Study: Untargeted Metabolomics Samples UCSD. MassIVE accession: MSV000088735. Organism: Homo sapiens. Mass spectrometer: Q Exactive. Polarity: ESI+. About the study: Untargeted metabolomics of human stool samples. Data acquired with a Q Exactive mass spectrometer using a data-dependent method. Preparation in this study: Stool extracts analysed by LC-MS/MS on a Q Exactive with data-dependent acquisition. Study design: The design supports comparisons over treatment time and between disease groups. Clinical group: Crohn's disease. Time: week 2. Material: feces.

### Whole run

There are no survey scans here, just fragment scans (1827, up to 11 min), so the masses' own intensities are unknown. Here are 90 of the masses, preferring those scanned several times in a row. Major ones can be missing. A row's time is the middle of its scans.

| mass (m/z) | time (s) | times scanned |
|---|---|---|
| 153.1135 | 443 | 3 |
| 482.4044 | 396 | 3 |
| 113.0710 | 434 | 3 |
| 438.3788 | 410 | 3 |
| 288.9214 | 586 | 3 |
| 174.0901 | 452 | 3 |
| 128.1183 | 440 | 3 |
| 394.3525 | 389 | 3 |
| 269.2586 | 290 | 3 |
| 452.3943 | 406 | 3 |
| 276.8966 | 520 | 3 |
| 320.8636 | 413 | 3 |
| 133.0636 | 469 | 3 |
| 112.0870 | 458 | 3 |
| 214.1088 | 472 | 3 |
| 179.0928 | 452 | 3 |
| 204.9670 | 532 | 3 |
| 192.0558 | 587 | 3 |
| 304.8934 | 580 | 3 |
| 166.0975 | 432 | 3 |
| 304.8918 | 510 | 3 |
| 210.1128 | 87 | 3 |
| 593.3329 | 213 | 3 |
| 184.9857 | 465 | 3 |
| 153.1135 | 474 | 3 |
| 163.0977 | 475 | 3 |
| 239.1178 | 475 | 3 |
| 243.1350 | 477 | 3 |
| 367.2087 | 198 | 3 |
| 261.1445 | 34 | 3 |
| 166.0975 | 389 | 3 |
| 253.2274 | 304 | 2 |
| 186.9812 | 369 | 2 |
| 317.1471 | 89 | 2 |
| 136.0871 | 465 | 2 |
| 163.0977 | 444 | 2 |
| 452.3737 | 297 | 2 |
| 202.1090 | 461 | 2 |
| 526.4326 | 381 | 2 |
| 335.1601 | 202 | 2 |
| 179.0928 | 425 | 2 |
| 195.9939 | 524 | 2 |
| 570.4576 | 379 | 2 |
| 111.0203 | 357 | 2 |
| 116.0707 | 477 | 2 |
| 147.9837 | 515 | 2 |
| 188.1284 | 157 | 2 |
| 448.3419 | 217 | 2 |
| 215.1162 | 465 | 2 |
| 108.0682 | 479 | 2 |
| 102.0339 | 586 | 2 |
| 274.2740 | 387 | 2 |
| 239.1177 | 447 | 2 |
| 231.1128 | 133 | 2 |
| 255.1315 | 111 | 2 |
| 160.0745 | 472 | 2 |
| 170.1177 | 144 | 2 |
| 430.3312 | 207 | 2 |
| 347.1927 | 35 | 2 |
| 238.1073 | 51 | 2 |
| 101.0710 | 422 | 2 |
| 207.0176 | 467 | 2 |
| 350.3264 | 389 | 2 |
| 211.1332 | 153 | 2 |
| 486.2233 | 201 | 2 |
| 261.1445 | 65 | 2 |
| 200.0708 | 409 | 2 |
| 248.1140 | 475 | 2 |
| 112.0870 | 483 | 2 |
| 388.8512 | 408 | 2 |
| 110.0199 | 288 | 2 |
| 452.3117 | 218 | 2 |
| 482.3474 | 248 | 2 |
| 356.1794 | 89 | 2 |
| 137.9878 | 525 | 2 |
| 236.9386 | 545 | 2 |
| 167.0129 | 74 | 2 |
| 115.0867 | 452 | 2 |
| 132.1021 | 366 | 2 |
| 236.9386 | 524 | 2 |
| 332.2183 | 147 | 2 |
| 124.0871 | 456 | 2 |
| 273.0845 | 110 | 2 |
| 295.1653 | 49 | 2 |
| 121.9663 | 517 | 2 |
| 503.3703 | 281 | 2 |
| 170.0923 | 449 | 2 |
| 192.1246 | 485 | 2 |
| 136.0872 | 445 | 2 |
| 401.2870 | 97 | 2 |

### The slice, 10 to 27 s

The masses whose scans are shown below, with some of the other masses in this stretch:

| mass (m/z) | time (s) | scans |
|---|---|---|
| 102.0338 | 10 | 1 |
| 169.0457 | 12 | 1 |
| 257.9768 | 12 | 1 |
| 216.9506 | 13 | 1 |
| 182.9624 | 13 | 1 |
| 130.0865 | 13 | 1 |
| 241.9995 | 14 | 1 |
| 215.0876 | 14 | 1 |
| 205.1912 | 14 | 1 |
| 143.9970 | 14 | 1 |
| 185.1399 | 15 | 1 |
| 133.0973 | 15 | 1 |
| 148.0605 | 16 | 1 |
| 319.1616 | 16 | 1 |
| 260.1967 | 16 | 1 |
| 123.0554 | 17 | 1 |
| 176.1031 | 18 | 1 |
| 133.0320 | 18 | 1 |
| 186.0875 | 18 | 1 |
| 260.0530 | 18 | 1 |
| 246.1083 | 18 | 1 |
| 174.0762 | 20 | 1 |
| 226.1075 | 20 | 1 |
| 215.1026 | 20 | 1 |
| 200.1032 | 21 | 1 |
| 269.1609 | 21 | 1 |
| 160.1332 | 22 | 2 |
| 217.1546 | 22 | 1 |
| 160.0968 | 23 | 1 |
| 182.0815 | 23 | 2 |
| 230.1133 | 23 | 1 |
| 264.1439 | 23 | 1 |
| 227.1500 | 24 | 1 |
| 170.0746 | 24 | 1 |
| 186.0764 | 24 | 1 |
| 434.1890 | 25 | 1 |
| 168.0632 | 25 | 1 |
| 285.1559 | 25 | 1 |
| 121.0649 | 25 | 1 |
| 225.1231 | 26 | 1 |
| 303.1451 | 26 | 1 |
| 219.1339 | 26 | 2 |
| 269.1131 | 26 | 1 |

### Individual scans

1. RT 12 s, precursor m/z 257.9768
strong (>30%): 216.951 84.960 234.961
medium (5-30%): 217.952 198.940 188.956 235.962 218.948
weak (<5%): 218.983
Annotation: Likely inorganic or metal-containing ion. (p = 0.80)

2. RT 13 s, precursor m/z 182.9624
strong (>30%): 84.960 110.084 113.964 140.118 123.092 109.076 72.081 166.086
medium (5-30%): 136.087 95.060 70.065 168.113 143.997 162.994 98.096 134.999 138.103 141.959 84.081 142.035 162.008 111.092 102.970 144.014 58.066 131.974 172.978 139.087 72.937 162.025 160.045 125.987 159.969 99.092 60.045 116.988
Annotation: Unassigned.

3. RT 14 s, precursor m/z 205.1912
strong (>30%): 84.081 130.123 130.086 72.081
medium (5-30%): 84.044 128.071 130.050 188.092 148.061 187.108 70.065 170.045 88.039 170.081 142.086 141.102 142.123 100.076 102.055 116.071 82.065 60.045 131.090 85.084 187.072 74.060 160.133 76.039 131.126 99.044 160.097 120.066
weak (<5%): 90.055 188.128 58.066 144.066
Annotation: Best ion formula, uncertain: C10H25N2O2+. (p = 0.70).
Structure candidates for C10H24N2O2 [M+H]+, most likely first:
3-[4-(3-hydroxypropylamino)butylamino]propan-1-ol, OCCCNCCCCNCCCO (0.09)
1-[4-(3-hydroxypropylamino)butylamino]propan-2-ol, CC(O)CNCCCCNCCCO (0.04)
none of these (0.87)
Peaks:
160.133 = C8H18NO2+ (loss of C2H7N)
142.123 = C8H16NO+
130.123 = C7H16NO+ (loss of C3H9NO)
102.055 = C4H8NO2+
100.076 = C5H10NO+
99.044 = C5H7O2+
90.055 = C3H8NO2+ (loss of C7H17N)
88.039 = C3H6NO2+
84.081 = C5H10N+
84.044 = C4H6NO+
82.065 = C5H8N+
76.039 = C2H6NO2+ (loss of C8H19N)
74.060 = C3H8NO+ (loss of C7H17NO)
72.081 = C4H10N+ (loss of C6H15NO2)
70.065 = C4H8N+
60.045 = C2H6NO+ (loss of C8H19NO)
58.066 = C3H8N+ (loss of C7H17NO2)

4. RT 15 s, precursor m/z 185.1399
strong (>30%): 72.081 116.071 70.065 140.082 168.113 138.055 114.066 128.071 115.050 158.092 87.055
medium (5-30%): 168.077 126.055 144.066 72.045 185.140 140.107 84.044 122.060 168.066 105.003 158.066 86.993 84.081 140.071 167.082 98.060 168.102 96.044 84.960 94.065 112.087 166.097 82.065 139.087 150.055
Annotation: Ion formula C8H17N4O+; adduct and structure open. This ion alone may not settle the call. (p = 0.94).
Peaks:
185.140 = C8H17N4O+ (precursor)
168.113 = C8H14N3O+ (loss of NH3)
140.082 = C6H10N3O+ (loss of C2H7N)
139.087 = C7H11N2O+ (loss of CH6N2)
114.066 = C4H8N3O+ (loss of C4H9N)
112.087 = C5H10N3+ (loss of C3H7NO)
98.060 = C5H8NO+ (loss of C3H9N3)
96.044 = C5H6NO+ (loss of C3H11N3)
94.065 = C6H8N+ (loss of C2H9N3O)
87.055 = C3H7N2O+ (loss of C5H10N2)
84.081 = C5H10N+ (loss of C3H7N3O)
84.044 = C4H6NO+ (loss of C4H11N3)
82.065 = C5H8N+ (loss of C3H9N3O)
72.081 = C4H10N+ (loss of C4H7N3O)
72.045 = C3H6NO+ (loss of C5H11N3)
70.065 = C4H8N+ (loss of C4H9N3O)

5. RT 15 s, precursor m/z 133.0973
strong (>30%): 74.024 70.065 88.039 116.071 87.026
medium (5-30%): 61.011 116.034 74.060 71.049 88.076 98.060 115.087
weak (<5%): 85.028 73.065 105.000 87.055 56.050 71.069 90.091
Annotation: Ion formula C5H13N2O2+; adduct and structure open. (p = 1.00).
Peaks:
116.071 = C5H10NO2+ (loss of NH3)
115.087 = C5H11N2O+ (loss of H2O)
98.060 = C5H8NO+ (loss of H2O + NH3)
88.076 = C4H10NO+ (loss of CH3NO)
88.039 = C3H6NO2+ (loss of C2H7N)
74.060 = C3H8NO+ (loss of C2H5NO)
74.024 = C2H4NO2+ (loss of C3H9N)
73.065 = C4H9O+ (loss of CH4N2O)
71.049 = C4H7O+ (loss of CH6N2O)
70.065 = C4H8N+ (loss of CH5NO2)

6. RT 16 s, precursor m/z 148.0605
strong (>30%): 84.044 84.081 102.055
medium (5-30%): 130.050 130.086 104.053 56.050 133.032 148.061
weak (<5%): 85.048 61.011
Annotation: Ion formula C5H10NO4+; adduct and structure open. May be an in-source fragment. (p = 1.00).
Peaks:
148.061 = C5H10NO4+ (precursor)
130.050 = C5H8NO3+ (loss of H2O)
102.055 = C4H8NO2+ (loss of CH2O2)
84.044 = C4H6NO+ (loss of CH2O2 + H2O)
56.050 = C3H6N+ (loss of C2H4O4)

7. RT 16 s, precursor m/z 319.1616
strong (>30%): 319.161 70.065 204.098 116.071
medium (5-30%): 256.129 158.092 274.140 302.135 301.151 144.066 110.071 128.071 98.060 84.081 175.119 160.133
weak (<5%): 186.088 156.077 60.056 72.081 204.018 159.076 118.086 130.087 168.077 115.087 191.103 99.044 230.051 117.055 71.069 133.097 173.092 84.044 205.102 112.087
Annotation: Likely formula C12H22N4O6 ([M+H]+, ion C12H23N4O6+). (p = 0.84). Class: Carboxylic acids and derivatives.
Structure candidates for C12H22N4O6 [M+H]+, most likely first:
Imidazolone A, NC(CCCN=C1NC(=O)C(CC(O)C(O)CO)N1)C(=O)O (0.32)
NC1=NC(CC(O)C(O)CO)C(=O)N1CCCC(N)C(=O)O (0.09)
N=C1NC(=O)C(CC(O)C(O)CO)N1CCCC(N)C(=O)O (0.07)
CC1(O)NC(=NCCCC(N)C(=O)O)NC(C)(C(=O)O)C1O (0.04)
none of these (0.48)
Peaks:
319.161 = C12H23N4O6+ (precursor)
302.135 = C12H20N3O6+ (loss of NH3)
301.151 = C12H21N4O5+ (loss of H2O)
274.140 = C11H20N3O5+ (loss of CH3NO)
256.129 = C11H18N3O4+ (loss of CH5NO2)
204.098 = C7H14N3O4+ (loss of C5H9NO2)
191.103 = C7H15N2O4+ (loss of C5H8N2O2)
186.088 = C7H12N3O3+ (loss of C5H11NO3)
175.119 = C6H15N4O2+ (loss of C6H8O4)
173.092 = C7H13N2O3+ (loss of C5H10N2O3)
168.077 = C7H10N3O2+ (loss of C5H13NO4)
160.133 = C8H18NO2+ (loss of C4H5N3O4)
159.076 = C6H11N2O3+ (loss of C6H12N2O3)
158.092 = C6H12N3O2+ (loss of C6H11NO4)
156.077 = C6H10N3O2+ (loss of C6H13NO4)
144.066 = C6H10NO3+ (loss of C6H13N3O3)
133.097 = C5H13N2O2+ (loss of C7H10N2O4)
130.087 = C6H12NO2+ (loss of C6H11N3O4)
128.071 = C6H10NO2+ (loss of C6H13N3O4)
118.086 = C5H12NO2+
117.055 = C5H9O3+
116.071 = C5H10NO2+
115.087 = C5H11N2O+
112.087 = C5H10N3+
110.071 = C5H8N3+
99.044 = C5H7O2+
98.060 = C5H8NO+
84.081 = C5H10N+
84.044 = C4H6NO+
72.081 = C4H10N+
70.065 = C4H8N+

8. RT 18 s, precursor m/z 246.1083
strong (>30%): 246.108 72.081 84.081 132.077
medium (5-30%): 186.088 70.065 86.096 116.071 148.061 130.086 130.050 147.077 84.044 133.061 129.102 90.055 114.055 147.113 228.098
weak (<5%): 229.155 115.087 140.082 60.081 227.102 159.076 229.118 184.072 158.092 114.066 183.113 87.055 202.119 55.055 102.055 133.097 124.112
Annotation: Ion formula C9H16N3O5+; adduct and structure open. (p = 0.96).
Peaks:
246.108 = C9H16N3O5+ (precursor)
228.098 = C9H14N3O4+ (loss of H2O)
202.119 = C8H16N3O3+ (loss of CO2)
186.088 = C7H12N3O3+ (loss of C2H4O2)
184.072 = C7H10N3O3+ (loss of C2H6O2)
159.076 = C6H11N2O3+ (loss of C3H5NO2)
158.092 = C6H12N3O2+ (loss of C3H4O3)
148.061 = C5H10NO4+ (loss of C4H6N2O)
147.113 = C6H15N2O2+ (loss of C3HNO3)
147.077 = C5H11N2O3+ (loss of C4H5NO2)
140.082 = C6H10N3O+ (loss of C3H6O4)
133.097 = C5H13N2O2+ (loss of C4H3NO3)
133.061 = C4H9N2O3+ (loss of C5H7NO2)
132.077 = C4H10N3O2+ (loss of C5H6O3)
130.086 = C6H12NO2+ (loss of C3H4N2O3)
130.050 = C5H8NO3+ (loss of C4H8N2O2)
129.102 = C6H13N2O+ (loss of C3H3NO4)
124.112 = C8H14N+ (loss of CH2N2O5)
116.071 = C5H10NO2+ (loss of C4H6N2O3)
115.087 = C5H11N2O+ (loss of C4H5NO4)
114.066 = C4H8N3O+ (loss of C5H8O4)
114.055 = C5H8NO2+ (loss of C4H8N2O3)
102.055 = C4H8NO2+ (loss of C5H8N2O3)
90.055 = C3H8NO2+ (loss of C6H8N2O3)
87.055 = C3H7N2O+ (loss of C6H9NO4)
86.096 = C5H12N+ (loss of C4H4N2O5)
84.081 = C5H10N+ (loss of C4H6N2O5)
84.044 = C4H6NO+ (loss of C5H10N2O4)
72.081 = C4H10N+ (loss of C5H6N2O5)
70.065 = C4H8N+ (loss of C5H8N2O5)
60.081 = C3H10N+ (loss of C6H6N2O5)
55.055 = C4H7+ (loss of C5H9N3O5)

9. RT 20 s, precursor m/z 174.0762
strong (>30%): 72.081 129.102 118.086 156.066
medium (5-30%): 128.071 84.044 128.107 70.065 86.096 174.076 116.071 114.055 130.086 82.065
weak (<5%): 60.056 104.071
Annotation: Likely formula C7H11NO4 ([M+H]+, ion C7H12NO4+). (p = 0.82).
Peaks:
174.076 = C7H12NO4+ (precursor)
156.066 = C7H10NO3+ (loss of H2O)
130.086 = C6H12NO2+ (loss of CO2)
128.071 = C6H10NO2+ (loss of CH2O2)
118.086 = C5H12NO2+ (loss of C2O2)
116.071 = C5H10NO2+ (loss of C2H2O2)
114.055 = C5H8NO2+ (loss of C2H4O2)
86.096 = C5H12N+ (loss of C2O4)
84.044 = C4H6NO+ (loss of C3H6O3)
82.065 = C5H8N+ (loss of C2H4O4)
72.081 = C4H10N+ (loss of C3H2O4)
70.065 = C4H8N+ (loss of C3H4O4)

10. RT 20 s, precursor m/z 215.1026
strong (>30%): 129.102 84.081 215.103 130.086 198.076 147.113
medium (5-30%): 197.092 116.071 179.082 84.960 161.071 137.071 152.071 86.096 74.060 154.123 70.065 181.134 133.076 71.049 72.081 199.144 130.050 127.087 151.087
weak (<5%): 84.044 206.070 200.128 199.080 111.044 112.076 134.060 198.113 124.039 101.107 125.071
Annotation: Likely formula C9H14N2O4 ([M+H]+, ion C9H15N2O4+). (p = 0.94).
Structure candidates for C9H14N2O4 [M+H]+, most likely first:
1-(5-methylpyrazin-2-yl)butane-1,2,3,4-tetrol, Cc1cnc(C(O)C(O)C(O)CO)cn1 (0.06)
1-(6-methylpyrazin-2-yl)butane-1,2,3,4-tetrol, Cc1cncc(C(O)C(O)C(O)CO)n1 (0.04)
none of these (0.90)
Peaks:
215.103 = C9H15N2O4+ (precursor)
198.076 = C9H12NO4+ (loss of NH3)
197.092 = C9H13N2O3+ (loss of H2O)
179.082 = C9H11N2O2+ (loss of 2 H2O)
161.071 = C9H9N2O+ (loss of 3 H2O)
152.071 = C8H10NO2+ (loss of CH5NO2)
151.087 = C8H11N2O+ (loss of CH2O2 + H2O)
137.071 = C7H9N2O+ (loss of C2H6O3)
133.076 = C8H9N2+
130.086 = C6H12NO2+ (loss of C3H3NO2)
130.050 = C5H8NO3+ (loss of C4H7NO)
129.102 = C6H13N2O+ (loss of C3H2O3)
127.087 = C6H11N2O+ (loss of C3H4O3)
116.071 = C5H10NO2+ (loss of C4H5NO2)
86.096 = C5H12N+ (loss of C4H3NO4)
84.081 = C5H10N+ (loss of C4H5NO4)
84.044 = C4H6NO+ (loss of C5H9NO3)
74.060 = C3H8NO+ (loss of C6H7NO3)
72.081 = C4H10N+ (loss of C5H5NO4)
71.049 = C4H7O+ (loss of C5H8N2O3)
70.065 = C4H8N+ (loss of C5H7NO4)

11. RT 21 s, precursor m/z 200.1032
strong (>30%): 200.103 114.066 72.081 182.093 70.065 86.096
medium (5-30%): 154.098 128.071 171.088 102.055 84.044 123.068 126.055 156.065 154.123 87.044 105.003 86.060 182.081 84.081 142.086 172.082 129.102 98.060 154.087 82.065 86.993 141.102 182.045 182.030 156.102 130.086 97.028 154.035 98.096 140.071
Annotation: Best ion formula, uncertain: C8H14N3O3+. (p = 0.77).
Peaks:
200.103 = C8H14N3O3+ (precursor)
182.093 = C8H12N3O2+ (loss of H2O)
156.065 = C7H10NO3+ (loss of CH4N2)
154.098 = C7H12N3O+ (loss of CH2O2)
142.086 = C7H12NO2+ (loss of CH2N2O)
141.102 = C7H13N2O+ (loss of CHNO2)
140.071 = C7H10NO2+ (loss of CH4N2O)
130.086 = C6H12NO2+ (loss of C2H2N2O)
129.102 = C6H13N2O+ (loss of C2HNO2)
128.071 = C6H10NO2+ (loss of C2H4N2O)
126.055 = C6H8NO2+ (loss of C2H6N2O)
123.068 = C7H9NO+•
114.066 = C4H8N3O+ (loss of C4H6O2)
102.055 = C4H8NO2+ (loss of C4H6N2O)
98.096 = C6H12N+ (loss of C2H2N2O3)
98.060 = C5H8NO+ (loss of C3H6N2O2)
97.028 = C5H5O2+ (loss of C3H9N3O)
87.044 = C4H7O2+ (loss of C4H7N3O)
86.096 = C5H12N+ (loss of C3H2N2O3)
86.060 = C4H8NO+ (loss of C4H6N2O2)
84.081 = C5H10N+ (loss of C3H4N2O3)
84.044 = C4H6NO+ (loss of C4H8N2O2)
82.065 = C5H8N+ (loss of C3H6N2O3)
72.081 = C4H10N+ (loss of C4H4N2O3)
70.065 = C4H8N+ (loss of C4H6N2O3)

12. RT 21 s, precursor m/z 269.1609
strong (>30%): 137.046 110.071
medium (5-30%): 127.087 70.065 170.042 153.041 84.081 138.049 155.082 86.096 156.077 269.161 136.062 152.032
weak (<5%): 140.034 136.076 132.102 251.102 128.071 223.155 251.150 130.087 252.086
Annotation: Likely formula C12H20N4O3 ([M+H]+, ion C12H21N4O3+). (p = 0.96).
Structure candidates for C12H20N4O3 [M+H]+, most likely first:
Histidinyl-Isoleucine, CCC(C)C(NC(=O)C(N)Cc1c[nH]cn1)C(=O)O (0.12)
Histidinyl-Leucine, CC(C)CC(NC(=O)C(N)Cc1c[nH]cn1)C(=O)O (0.10)
none of these (0.78)
Peaks:
269.161 = C12H21N4O3+ (precursor)
156.077 = C6H10N3O2+ (loss of C6H11NO)
155.082 = C7H11N2O2+ (loss of C5H10N2O)
153.041 = C5H5N4O2+ (loss of C7H16O)
140.034 = C6H6NO3+ (loss of C6H15N3)
137.046 = C5H5N4O+ (loss of C7H16O2)
136.076 = C8H10NO+ (loss of C4H11N3O2)
132.102 = C6H14NO2+ (loss of C6H7N3O)
127.087 = C6H11N2O+ (loss of C6H10N2O2)
110.071 = C5H8N3+ (loss of C7H13NO3)
86.096 = C5H12N+ (loss of C7H9N3O3)
84.081 = C5H10N+ (loss of C7H11N3O3)
70.065 = C4H8N+ (loss of C8H13N3O3)

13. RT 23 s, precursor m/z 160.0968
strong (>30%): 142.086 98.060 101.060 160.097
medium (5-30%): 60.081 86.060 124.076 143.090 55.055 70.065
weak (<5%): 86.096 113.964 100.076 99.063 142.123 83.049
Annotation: Likely formula C7H13NO3 ([M+H]+, ion C7H14NO3+). (p = 0.93).
Structure candidates for C7H13NO3 [M+H]+, most likely first:
C2:0 N-Acyl 5-aminovaleric acid, CC(=O)NCCCCC(=O)O (0.28)
1-(2,3-dihydroxypropyl)pyrrolidin-2-one, O=C1CCCN1CC(O)CO (in silico) (0.03)
none of these (0.69)
Peaks:
160.097 = C7H14NO3+ (precursor)
142.086 = C7H12NO2+ (loss of H2O)
124.076 = C7H10NO+ (loss of 2 H2O)
101.060 = C5H9O2+ (loss of C2H5NO)
98.060 = C5H8NO+ (loss of C2H6O2)
86.096 = C5H12N+ (loss of C2H2O3)
86.060 = C4H8NO+ (loss of C3H6O2)
70.065 = C4H8N+ (loss of C3H6O3)
60.081 = C3H10N+ (loss of C4H4O3)
55.055 = C4H7+ (loss of C3H7NO3)

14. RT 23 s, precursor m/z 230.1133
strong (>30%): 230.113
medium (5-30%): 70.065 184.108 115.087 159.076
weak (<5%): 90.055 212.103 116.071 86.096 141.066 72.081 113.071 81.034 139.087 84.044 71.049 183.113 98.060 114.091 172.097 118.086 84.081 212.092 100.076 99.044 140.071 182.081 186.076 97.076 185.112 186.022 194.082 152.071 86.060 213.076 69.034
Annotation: Likely formula C9H15N3O4 ([M+H]+, ion C9H16N3O4+). (p = 0.75).
Peaks:
230.113 = C9H16N3O4+ (precursor)
212.103 = C9H14N3O3+ (loss of H2O)
186.076 = C8H12NO4+ (loss of CH4N2)
184.108 = C8H14N3O2+ (loss of CH2O2)
172.097 = C8H14NO3+ (loss of CH2N2O)
159.076 = C6H11N2O3+ (loss of C3H5NO)
152.071 = C8H10NO2+ (loss of CH6N2O2)
141.066 = C6H9N2O2+ (loss of C3H7NO2)
140.071 = C7H10NO2+ (loss of C2H6N2O2)
139.087 = C7H11N2O+ (loss of C2H5NO3)
118.086 = C5H12NO2+ (loss of C4H4N2O2)
116.071 = C5H10NO2+ (loss of C4H6N2O2)
115.087 = C5H11N2O+ (loss of C4H5NO3)
114.091 = C6H12NO+ (loss of C3H4N2O3)
113.071 = C5H9N2O+ (loss of C4H7NO3)
100.076 = C5H10NO+ (loss of C4H6N2O3)
99.044 = C5H7O2+ (loss of C4H9N3O2)
98.060 = C5H8NO+ (loss of C4H8N2O3)
97.076 = C5H9N2+ (loss of C4H7NO4)
90.055 = C3H8NO2+ (loss of C6H8N2O2)
86.096 = C5H12N+ (loss of C4H4N2O4)
86.060 = C4H8NO+ (loss of C5H8N2O3)
84.081 = C5H10N+ (loss of C4H6N2O4)
84.044 = C4H6NO+ (loss of C5H10N2O3)
81.034 = C5H5O+ (loss of C4H11N3O3)
72.081 = C4H10N+ (loss of C5H6N2O4)
71.049 = C4H7O+ (loss of C5H9N3O3)
70.065 = C4H8N+ (loss of C5H8N2O4)
69.034 = C4H5O+ (loss of C5H11N3O3)

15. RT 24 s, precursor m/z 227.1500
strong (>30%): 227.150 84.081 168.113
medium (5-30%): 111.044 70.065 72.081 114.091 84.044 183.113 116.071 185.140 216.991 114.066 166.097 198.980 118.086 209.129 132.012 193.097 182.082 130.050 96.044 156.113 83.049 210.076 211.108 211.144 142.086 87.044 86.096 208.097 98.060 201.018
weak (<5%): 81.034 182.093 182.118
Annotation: Ion formula C10H19N4O2+; adduct and structure open. This ion alone may not settle the call. (p = 0.93).
Peaks:
227.150 = C10H19N4O2+ (precursor)
185.140 = C8H17N4O+ (loss of C2H2O)
183.113 = C9H15N2O2+ (loss of CH4N2)
182.093 = C8H12N3O2+ (loss of C2H7N)
168.113 = C8H14N3O+ (loss of C2H5NO)
166.097 = C8H12N3O+ (loss of C2H7NO)
156.113 = C7H14N3O+ (loss of C3H5NO)
142.086 = C7H12NO2+ (loss of C3H7N3)
118.086 = C5H12NO2+ (loss of C5H7N3)
116.071 = C5H10NO2+ (loss of C5H9N3)
114.091 = C6H12NO+ (loss of C4H7N3O)
114.066 = C4H8N3O+ (loss of C6H11NO)
111.044 = C6H7O2+ (loss of C4H12N4)
98.060 = C5H8NO+ (loss of C5H11N3O)
96.044 = C5H6NO+ (loss of C5H13N3O)
87.044 = C4H7O2+ (loss of C6H12N4)
86.096 = C5H12N+ (loss of C5H7N3O2)
84.081 = C5H10N+ (loss of C5H9N3O2)
84.044 = C4H6NO+ (loss of C6H13N3O)
83.049 = C5H7O+ (loss of C5H12N4O)
81.034 = C5H5O+ (loss of C5H14N4O)
72.081 = C4H10N+ (loss of C6H9N3O2)
70.065 = C4H8N+ (loss of C6H11N3O2)

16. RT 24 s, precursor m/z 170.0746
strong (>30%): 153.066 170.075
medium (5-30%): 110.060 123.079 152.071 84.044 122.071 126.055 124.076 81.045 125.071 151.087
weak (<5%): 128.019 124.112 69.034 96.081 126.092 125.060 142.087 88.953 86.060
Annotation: Best ion formula, uncertain: C7H12N3S+. This spectrum alone may not be enough to confirm it. Some main peaks are unassigned, so the spectrum may be mixed.

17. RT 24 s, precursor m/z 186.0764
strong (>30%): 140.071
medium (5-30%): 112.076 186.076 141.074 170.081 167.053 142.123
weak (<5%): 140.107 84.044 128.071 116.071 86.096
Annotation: Ion formula C8H12NO4+; adduct and structure open. (p = 1.00).
Structure candidates for C8H11NO4 [M+H]+, most likely first:
1-(2-oxopropanoyl)pyrrolidine-2-carboxylic acid, CC(=O)C(=O)N1CCCC1C(=O)O (0.23)
none of these (0.77)
Peaks:
186.076 = C8H12NO4+ (precursor)
140.071 = C7H10NO2+ (loss of CH2O2)
112.076 = C6H10NO+ (loss of C2H2O3)

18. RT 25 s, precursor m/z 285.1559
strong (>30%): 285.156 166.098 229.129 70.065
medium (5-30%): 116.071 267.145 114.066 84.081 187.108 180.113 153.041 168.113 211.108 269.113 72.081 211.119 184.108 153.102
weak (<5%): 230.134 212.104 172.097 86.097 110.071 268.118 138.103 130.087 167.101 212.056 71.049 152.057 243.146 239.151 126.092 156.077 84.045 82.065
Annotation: Likely formula C12H20N4O4 ([M+H]+, ion C12H21N4O4+). (p = 0.95).
Structure candidates for C12H20N4O4 [M+H]+, most likely first:
CCC(=O)NC(CCCN=C1NC(=O)C(C)N1)C(=O)O (in silico) (0.19)
none of these (0.81)
Peaks:
285.156 = C12H21N4O4+ (precursor)
267.145 = C12H19N4O3+ (loss of H2O)
243.146 = C10H19N4O3+ (loss of C2H2O)
239.151 = C11H19N4O2+ (loss of CH2O2)
229.129 = C9H17N4O3+ (loss of C3H4O)
212.104 = C9H14N3O3+ (loss of C3H7NO)
211.119 = C9H15N4O2+ (loss of C3H6O2)
211.108 = C10H15N2O3+ (loss of C2H6N2O)
187.108 = C8H15N2O3+ (loss of C4H6N2O)
184.108 = C8H14N3O2+ (loss of C4H7NO2)
180.113 = C9H14N3O+ (loss of C3H7NO3)
172.097 = C8H14NO3+ (loss of C4H7N3O)
168.113 = C8H14N3O+ (loss of C4H7NO3)
166.098 = C8H12N3O+ (loss of C4H9NO3)
156.077 = C6H10N3O2+ (loss of C6H11NO2)
153.102 = C8H13N2O+ (loss of C4H8N2O3)
153.041 = C5H5N4O2+ (loss of C7H16O2)
138.103 = C7H12N3+ (loss of C5H9NO4)
130.087 = C6H12NO2+ (loss of C6H9N3O2)
126.092 = C7H12NO+ (loss of C5H9N3O3)
116.071 = C5H10NO2+ (loss of C7H11N3O2)
114.066 = C4H8N3O+ (loss of C8H13NO3)
110.071 = C5H8N3+ (loss of C7H13NO4)
86.097 = C5H12N+ (loss of C7H9N3O4)
84.081 = C5H10N+
84.045 = C4H6NO+
82.065 = C5H8N+
72.081 = C4H10N+
71.049 = C4H7O+
70.065 = C4H8N+

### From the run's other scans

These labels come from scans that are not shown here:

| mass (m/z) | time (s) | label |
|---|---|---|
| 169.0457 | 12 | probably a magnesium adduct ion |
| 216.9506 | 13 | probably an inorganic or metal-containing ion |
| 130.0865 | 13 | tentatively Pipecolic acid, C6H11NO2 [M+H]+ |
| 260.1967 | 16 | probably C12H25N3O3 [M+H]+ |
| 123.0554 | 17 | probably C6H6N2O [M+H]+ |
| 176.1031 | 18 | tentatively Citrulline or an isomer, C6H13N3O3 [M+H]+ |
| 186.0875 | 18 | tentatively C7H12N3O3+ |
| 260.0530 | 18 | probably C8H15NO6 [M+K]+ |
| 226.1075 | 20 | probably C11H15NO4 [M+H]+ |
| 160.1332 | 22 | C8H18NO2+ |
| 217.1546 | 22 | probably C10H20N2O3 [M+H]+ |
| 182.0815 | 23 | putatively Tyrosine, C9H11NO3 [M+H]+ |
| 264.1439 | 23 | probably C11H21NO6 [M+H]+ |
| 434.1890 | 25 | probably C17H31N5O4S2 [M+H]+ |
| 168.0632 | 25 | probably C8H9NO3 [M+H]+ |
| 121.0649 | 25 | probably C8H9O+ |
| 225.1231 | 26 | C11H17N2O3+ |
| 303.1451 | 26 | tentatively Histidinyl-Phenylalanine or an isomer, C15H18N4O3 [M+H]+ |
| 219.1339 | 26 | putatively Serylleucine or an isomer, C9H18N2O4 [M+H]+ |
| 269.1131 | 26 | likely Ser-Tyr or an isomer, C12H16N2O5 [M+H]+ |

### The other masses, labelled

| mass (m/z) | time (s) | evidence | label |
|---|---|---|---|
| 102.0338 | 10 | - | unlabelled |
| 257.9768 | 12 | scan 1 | probably an inorganic or metal-containing ion |
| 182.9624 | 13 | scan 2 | unlabelled |
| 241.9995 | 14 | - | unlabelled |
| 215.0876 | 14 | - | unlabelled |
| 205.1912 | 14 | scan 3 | tentatively C10H25N2O2+ |
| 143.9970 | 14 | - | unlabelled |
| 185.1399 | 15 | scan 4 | probably C8H17N4O+ |
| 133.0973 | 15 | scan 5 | C5H13N2O2+ |
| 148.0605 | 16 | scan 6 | C5H10NO4+ |
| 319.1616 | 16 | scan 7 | probably C12H22N4O6 [M+H]+ |
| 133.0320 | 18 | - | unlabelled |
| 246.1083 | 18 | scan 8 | C9H16N3O5+ |
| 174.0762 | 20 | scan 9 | probably C7H11NO4 [M+H]+ |
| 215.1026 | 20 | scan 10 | probably C9H14N2O4 [M+H]+ |
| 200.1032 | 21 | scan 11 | tentatively C8H14N3O3+ |
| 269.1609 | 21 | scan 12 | probably C12H20N4O3 [M+H]+ |
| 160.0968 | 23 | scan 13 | probably C7H13NO3 [M+H]+ |
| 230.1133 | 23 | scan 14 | probably C9H15N3O4 [M+H]+ |
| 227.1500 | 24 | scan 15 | probably C10H19N4O2+ |
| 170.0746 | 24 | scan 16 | tentatively C7H12N3S+ (the spectrum may be mixed) |
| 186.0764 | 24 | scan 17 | C8H12NO4+ |
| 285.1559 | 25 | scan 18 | probably C12H20N4O4 [M+H]+ |